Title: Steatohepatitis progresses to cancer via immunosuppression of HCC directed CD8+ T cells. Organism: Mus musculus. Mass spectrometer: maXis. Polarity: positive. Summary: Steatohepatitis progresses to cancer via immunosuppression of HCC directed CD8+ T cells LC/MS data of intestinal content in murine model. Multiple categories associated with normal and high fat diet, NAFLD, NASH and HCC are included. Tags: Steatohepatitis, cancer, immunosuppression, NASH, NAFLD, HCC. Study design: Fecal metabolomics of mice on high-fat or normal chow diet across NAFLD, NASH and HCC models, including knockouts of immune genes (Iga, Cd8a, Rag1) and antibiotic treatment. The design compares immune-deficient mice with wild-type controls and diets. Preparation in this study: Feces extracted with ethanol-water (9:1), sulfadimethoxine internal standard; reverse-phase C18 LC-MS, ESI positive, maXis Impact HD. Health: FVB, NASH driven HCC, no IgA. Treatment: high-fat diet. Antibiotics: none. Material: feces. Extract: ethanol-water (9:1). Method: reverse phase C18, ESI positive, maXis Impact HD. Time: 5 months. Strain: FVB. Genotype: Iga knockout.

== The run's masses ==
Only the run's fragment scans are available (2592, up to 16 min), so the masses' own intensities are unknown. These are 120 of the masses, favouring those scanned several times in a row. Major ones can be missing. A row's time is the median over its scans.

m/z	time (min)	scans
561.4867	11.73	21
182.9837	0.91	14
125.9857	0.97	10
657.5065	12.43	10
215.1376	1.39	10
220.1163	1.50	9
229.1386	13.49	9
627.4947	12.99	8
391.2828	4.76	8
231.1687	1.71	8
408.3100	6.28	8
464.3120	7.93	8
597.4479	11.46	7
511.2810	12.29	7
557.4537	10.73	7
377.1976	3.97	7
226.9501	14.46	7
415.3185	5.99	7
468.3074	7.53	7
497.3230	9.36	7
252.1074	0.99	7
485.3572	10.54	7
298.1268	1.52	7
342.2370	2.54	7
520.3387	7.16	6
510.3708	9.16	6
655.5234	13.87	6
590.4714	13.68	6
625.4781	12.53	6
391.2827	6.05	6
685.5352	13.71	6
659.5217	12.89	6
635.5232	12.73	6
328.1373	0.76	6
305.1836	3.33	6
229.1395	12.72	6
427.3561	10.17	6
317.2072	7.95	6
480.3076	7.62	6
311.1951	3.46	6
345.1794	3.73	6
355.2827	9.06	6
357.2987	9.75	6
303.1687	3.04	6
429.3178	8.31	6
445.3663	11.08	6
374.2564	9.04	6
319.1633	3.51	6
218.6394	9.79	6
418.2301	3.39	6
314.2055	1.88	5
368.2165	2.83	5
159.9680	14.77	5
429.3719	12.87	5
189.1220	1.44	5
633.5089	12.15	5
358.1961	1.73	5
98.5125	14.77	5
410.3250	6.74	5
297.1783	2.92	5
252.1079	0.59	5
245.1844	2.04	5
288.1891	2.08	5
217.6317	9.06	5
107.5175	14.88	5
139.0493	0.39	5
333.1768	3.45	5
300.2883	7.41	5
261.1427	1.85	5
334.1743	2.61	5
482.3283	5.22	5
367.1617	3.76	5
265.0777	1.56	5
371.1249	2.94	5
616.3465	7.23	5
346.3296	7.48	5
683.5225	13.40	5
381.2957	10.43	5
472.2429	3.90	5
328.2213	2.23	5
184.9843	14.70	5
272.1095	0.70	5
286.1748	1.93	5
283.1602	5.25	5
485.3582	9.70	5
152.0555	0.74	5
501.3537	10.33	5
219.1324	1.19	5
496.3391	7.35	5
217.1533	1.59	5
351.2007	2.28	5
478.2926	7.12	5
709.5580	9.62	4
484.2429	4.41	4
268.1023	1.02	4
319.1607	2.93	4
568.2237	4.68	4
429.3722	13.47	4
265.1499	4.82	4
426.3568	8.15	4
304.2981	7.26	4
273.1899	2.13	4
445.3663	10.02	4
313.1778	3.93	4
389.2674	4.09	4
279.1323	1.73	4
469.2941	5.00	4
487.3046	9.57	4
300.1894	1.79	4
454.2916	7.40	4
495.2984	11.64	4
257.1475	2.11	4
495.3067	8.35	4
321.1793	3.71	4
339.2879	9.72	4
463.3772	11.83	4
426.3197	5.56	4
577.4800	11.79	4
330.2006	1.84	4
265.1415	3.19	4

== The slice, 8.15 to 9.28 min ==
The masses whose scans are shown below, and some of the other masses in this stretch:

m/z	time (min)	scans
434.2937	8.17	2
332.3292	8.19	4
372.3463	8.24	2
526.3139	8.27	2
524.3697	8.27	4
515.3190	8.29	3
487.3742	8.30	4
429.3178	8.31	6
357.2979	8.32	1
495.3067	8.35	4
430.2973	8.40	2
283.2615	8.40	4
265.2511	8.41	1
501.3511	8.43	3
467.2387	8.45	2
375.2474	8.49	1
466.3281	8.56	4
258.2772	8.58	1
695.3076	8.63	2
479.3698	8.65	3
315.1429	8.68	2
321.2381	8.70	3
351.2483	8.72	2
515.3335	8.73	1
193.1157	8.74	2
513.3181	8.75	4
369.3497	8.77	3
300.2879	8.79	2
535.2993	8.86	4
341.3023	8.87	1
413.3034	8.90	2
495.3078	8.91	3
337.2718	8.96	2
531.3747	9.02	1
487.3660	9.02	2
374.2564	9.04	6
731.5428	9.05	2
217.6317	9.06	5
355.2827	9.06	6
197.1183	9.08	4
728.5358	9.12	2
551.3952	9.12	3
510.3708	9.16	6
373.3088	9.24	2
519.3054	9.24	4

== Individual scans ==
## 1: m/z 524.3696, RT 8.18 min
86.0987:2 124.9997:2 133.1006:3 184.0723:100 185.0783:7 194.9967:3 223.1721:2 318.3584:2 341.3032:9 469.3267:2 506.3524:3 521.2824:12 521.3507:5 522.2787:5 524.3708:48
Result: Composition C26H55NO7P+; not identified further. Estimated probability 1.00. Class: Glycerophospholipids.
Fragment ions: 184.0723 C5H15NO4P+; 341.3032 C21H41O3+; 524.3708 precursor

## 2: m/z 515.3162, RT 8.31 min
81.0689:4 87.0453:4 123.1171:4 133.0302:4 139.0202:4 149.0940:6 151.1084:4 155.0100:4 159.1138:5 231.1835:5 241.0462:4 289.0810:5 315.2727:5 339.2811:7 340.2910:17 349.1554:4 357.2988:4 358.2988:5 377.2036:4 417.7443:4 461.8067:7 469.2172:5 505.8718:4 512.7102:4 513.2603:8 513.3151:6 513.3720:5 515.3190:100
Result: Neutral losses: C6H8O6 to 339.2811. By mass alone: 123.1171 C9H15+, 87.0453 C4H7O2+. Formula: undetermined. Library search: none.

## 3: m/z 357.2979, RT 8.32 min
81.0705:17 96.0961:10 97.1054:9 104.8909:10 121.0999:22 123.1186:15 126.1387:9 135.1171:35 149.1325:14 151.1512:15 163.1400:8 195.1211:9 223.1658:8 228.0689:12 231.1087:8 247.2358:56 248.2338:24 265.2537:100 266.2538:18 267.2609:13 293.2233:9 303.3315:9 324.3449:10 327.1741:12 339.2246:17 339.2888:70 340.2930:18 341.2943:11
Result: A weak lead: MG 18:1, C21H40O4, [M+H]+. Estimated probability 0.64.
Fragment ions: 81.0705 C6H9+; 121.0999 C9H13+; 135.1171 C10H15+; 149.1325 C11H17+; 265.2537 C18H33O+ (C3H8O3 lost); 339.2888 C21H39O3+ (H2O lost)

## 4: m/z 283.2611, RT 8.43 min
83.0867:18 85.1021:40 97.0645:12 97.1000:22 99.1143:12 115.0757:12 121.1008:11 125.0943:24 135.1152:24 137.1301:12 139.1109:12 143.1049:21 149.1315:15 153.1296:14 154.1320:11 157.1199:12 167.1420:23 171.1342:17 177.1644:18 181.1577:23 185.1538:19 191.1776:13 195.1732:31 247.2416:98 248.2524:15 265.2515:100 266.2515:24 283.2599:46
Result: Composition C18H35O2+; not identified further. Estimated probability 1.00.
Fragment ions: 83.0867 C6H11+; 85.1021 C6H13+; 97.0645 C6H9O+; 97.1000 C7H13+; 115.0757 C6H11O2+; 121.1008 C9H13+; 125.0943 C8H13O+; 135.1152 C10H15+; 137.1301 C10H17+; 139.1109 C9H15O+; 143.1049 C8H15O2+; 149.1315 C11H17+; 157.1199 C9H17O2+; 167.1420 C11H19O+; 181.1577 C12H21O+; 185.1538 C11H21O2+ (C7H14 lost); 195.1732 C13H23O+ (C5H12O lost); 247.2416 C18H31+ (2 H2O lost); 265.2515 C18H33O+ (H2O lost); 283.2599 precursor

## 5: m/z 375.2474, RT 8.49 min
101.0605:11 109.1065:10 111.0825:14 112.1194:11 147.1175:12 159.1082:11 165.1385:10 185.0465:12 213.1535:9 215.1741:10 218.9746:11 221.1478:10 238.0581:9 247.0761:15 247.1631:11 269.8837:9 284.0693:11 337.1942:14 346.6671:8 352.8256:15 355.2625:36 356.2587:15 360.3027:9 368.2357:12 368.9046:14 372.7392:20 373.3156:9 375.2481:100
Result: Tentative composition C21H36NaO4+. This ion alone may not settle the call. Much of the strong signal is not assigned to this ion.

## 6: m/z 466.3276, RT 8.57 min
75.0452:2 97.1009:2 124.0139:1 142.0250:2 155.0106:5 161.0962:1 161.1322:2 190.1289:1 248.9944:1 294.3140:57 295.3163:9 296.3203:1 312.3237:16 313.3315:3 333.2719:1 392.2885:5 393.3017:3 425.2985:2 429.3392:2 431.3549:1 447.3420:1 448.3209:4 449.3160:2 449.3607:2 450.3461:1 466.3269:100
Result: Ion C23H49NO6P+, likely [M+H]+ of C23H48NO6P; structure open. Estimated probability 0.94. Class: Glycerophospholipids.
Fragment ions: 97.1009 C7H13+; 294.3140 C20H40N+; 312.3237 C20H42NO+; 392.2885 C20H43NO4P+ (C3H6O2 lost); 448.3209 C23H47NO5P+ (H2O lost); 466.3269 precursor
Possible structures for C23H48NO6P [M+H]+ (probability): CCCCCCCCC=CCCCCCCCCNCCOP(=O)(O)OCC(O)CO (in silico) 9%; other 91%

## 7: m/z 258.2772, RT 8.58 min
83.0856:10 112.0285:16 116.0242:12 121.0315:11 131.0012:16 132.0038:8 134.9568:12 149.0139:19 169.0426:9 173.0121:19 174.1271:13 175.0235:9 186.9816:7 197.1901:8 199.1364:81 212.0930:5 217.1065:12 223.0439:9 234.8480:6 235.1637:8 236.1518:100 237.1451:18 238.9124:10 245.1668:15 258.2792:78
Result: Tentative composition C16H36NO+. A better scan would help confirm this. Much of the strong signal is not assigned to this ion.

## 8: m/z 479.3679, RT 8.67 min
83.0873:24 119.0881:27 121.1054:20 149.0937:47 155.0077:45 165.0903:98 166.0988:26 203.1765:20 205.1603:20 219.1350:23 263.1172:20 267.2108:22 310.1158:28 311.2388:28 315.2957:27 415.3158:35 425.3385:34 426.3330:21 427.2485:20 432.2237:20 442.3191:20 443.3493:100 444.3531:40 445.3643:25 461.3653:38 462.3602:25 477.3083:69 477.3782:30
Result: Tentative composition C29H51O5+. A better scan would help confirm this.

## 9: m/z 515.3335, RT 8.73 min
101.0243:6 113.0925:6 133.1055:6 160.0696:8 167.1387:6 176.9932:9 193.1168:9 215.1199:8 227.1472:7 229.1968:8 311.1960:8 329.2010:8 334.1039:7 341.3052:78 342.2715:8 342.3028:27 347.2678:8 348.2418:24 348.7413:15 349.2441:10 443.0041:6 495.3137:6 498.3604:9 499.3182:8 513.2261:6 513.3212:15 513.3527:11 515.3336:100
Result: Formula: undetermined. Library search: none.

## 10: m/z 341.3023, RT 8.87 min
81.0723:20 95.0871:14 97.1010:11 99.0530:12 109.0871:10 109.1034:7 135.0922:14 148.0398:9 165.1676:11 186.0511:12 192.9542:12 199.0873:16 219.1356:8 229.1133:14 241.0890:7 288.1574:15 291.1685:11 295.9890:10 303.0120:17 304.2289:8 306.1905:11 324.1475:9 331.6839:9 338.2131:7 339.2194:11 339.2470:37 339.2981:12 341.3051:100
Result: Tentative composition C21H41O3+. A better scan would help confirm this. Much of the strong signal is not assigned to this ion.

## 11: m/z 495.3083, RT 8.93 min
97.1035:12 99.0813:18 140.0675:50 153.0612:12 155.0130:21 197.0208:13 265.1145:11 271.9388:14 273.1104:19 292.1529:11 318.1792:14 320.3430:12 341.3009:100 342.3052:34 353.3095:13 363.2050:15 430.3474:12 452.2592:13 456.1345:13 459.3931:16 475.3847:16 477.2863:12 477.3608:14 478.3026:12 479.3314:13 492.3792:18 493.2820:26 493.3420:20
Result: Tentative composition C24H48O8P+. A better scan would help confirm this.

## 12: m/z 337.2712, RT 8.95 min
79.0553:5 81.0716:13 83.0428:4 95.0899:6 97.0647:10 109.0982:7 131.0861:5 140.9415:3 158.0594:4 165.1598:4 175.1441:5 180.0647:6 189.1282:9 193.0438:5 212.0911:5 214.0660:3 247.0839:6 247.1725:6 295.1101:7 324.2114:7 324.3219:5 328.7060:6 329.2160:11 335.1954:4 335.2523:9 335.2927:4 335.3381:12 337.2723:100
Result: Tentative composition C21H37O3+. A better scan would help confirm this.

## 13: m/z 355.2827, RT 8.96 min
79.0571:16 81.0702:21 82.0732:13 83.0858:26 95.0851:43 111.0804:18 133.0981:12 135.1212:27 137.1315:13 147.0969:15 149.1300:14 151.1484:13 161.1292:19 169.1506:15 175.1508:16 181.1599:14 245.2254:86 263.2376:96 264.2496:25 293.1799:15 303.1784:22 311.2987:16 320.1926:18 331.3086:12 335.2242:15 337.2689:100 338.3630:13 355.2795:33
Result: Probably MG 18:2, C21H38O4, as [M+H]+.

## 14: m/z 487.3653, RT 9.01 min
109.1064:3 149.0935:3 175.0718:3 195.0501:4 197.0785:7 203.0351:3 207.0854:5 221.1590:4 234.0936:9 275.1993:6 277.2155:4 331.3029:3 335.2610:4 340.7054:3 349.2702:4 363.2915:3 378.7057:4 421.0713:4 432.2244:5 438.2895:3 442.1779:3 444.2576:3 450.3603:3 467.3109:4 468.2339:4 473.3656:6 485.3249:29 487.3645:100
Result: Formula: undetermined. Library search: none.

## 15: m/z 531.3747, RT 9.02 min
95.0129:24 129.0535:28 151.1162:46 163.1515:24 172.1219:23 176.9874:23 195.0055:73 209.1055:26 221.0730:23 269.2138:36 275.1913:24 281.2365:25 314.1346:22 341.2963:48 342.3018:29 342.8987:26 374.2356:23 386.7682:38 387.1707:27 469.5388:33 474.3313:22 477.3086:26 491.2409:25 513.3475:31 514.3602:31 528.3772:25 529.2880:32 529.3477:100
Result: By mass alone: 95.0129 C5H3O2+. Formula: undetermined. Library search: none.

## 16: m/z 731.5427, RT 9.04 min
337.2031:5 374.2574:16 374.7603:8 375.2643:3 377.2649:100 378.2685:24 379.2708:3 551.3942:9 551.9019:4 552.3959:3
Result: Comes out with scan 13, and together they fit one molecule, C21H38O4, as [M+H]+ there and [2M+Na]+ here. That would make the ion C42H76NaO8+.
Fragment ions: 337.2031 C19H29O5+

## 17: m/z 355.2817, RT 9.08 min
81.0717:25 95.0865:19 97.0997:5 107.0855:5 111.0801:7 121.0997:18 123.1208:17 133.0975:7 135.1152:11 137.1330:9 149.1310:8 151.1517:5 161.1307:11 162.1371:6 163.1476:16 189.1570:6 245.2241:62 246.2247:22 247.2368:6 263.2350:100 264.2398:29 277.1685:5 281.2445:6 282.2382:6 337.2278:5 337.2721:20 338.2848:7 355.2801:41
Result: Composition C21H39O4+; not identified further. Estimated probability 1.00.
Fragment ions: 95.0865 C7H11+; 97.0997 C7H13+; 107.0855 C8H11+; 111.0801 C7H11O+; 121.0997 C9H13+; 135.1152 C10H15+; 137.1330 C10H17+; 149.1310 C11H17+; 161.1307 C12H17+; 163.1476 C12H19+; 245.2241 C18H29+; 263.2350 C18H31O+ (C3H8O3 lost); 281.2445 C18H33O2+ (C3H6O2 lost); 337.2721 C21H37O3+ (H2O lost); 355.2801 precursor

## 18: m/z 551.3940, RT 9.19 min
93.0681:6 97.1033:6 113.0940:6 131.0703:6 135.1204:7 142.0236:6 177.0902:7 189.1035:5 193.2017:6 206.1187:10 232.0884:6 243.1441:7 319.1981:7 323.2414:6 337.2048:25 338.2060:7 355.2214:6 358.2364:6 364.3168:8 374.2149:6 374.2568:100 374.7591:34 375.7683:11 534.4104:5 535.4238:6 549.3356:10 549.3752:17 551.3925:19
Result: Tentative composition C31H56N2O4P+. This ion alone may not settle the call. Estimated probability 0.62.
Fragment ions: 93.0681 C7H9+; 113.0940 C7H13O+; 243.1441 C8H24N2O4P+; 323.2414 C15H36N2O3P+; 551.3925 precursor

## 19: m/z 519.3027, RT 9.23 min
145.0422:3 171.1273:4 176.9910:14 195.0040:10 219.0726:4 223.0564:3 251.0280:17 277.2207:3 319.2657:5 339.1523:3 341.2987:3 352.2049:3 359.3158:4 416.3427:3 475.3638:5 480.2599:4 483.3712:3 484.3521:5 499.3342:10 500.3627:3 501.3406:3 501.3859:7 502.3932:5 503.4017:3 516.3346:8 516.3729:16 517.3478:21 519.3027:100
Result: Tentative composition C24H49NaO8P+. This ion alone may not settle the call.

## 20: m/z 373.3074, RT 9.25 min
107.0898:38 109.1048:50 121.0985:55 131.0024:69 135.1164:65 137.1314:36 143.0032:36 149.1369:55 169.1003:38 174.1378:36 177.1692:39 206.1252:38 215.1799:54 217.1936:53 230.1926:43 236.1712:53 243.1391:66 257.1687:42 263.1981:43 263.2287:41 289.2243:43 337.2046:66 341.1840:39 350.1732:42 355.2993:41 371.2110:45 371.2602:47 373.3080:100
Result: Tentative composition C25H41O2+. A better scan would help confirm this. Much of the strong signal is not assigned to this ion.

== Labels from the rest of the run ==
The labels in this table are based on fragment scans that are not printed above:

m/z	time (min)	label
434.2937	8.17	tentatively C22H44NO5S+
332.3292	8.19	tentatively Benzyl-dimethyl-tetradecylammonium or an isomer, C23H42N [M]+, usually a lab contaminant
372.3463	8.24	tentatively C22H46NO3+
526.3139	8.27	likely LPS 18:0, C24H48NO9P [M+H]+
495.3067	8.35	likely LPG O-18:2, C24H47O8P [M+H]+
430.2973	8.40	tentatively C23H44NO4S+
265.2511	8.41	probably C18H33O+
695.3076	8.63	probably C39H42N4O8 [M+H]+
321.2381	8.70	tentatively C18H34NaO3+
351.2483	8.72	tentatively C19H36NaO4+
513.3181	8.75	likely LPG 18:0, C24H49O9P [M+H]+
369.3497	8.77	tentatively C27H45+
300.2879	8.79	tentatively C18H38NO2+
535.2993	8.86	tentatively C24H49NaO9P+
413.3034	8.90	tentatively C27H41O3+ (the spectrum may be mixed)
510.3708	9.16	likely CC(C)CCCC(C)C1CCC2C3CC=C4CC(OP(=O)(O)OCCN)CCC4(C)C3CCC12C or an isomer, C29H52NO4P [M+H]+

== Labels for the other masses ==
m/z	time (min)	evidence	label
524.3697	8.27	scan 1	C26H55NO7P+
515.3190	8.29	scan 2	not assigned
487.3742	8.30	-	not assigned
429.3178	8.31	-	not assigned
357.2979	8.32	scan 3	tentatively MG 18:1, C21H40O4 [M+H]+
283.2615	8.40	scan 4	C18H35O2+
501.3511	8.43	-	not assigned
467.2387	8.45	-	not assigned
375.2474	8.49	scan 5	tentatively C21H36NaO4+ (the spectrum may be mixed)
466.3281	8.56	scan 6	probably C23H48NO6P [M+H]+
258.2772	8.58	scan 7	tentatively C16H36NO+ (the spectrum may be mixed)
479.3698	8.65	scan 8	tentatively C29H51O5+
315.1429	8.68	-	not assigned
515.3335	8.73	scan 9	not assigned
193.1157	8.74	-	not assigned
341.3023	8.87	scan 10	tentatively C21H41O3+ (the spectrum may be mixed)
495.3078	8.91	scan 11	tentatively C24H48O8P+
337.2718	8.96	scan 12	tentatively C21H37O3+
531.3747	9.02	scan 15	not assigned
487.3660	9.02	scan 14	not assigned
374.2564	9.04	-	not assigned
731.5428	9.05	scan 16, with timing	probably [2M+Na]+ of the molecule that gives 355.2827 (likely MG 18:2)
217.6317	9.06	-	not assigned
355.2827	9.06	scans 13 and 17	likely MG 18:2, C21H38O4 [M+H]+
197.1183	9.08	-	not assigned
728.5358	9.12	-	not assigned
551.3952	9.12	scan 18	tentatively C31H56N2O4P+
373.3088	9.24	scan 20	tentatively C25H41O2+ (the spectrum may be mixed)
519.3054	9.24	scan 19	tentatively C24H49NaO8P+

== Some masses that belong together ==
- At 9.06 min, 2 masses probably come from one molecule, likely MG 18:2 (C21H38O4): 355.2827 [M+H]+ and 731.5428 [2M+Na]+.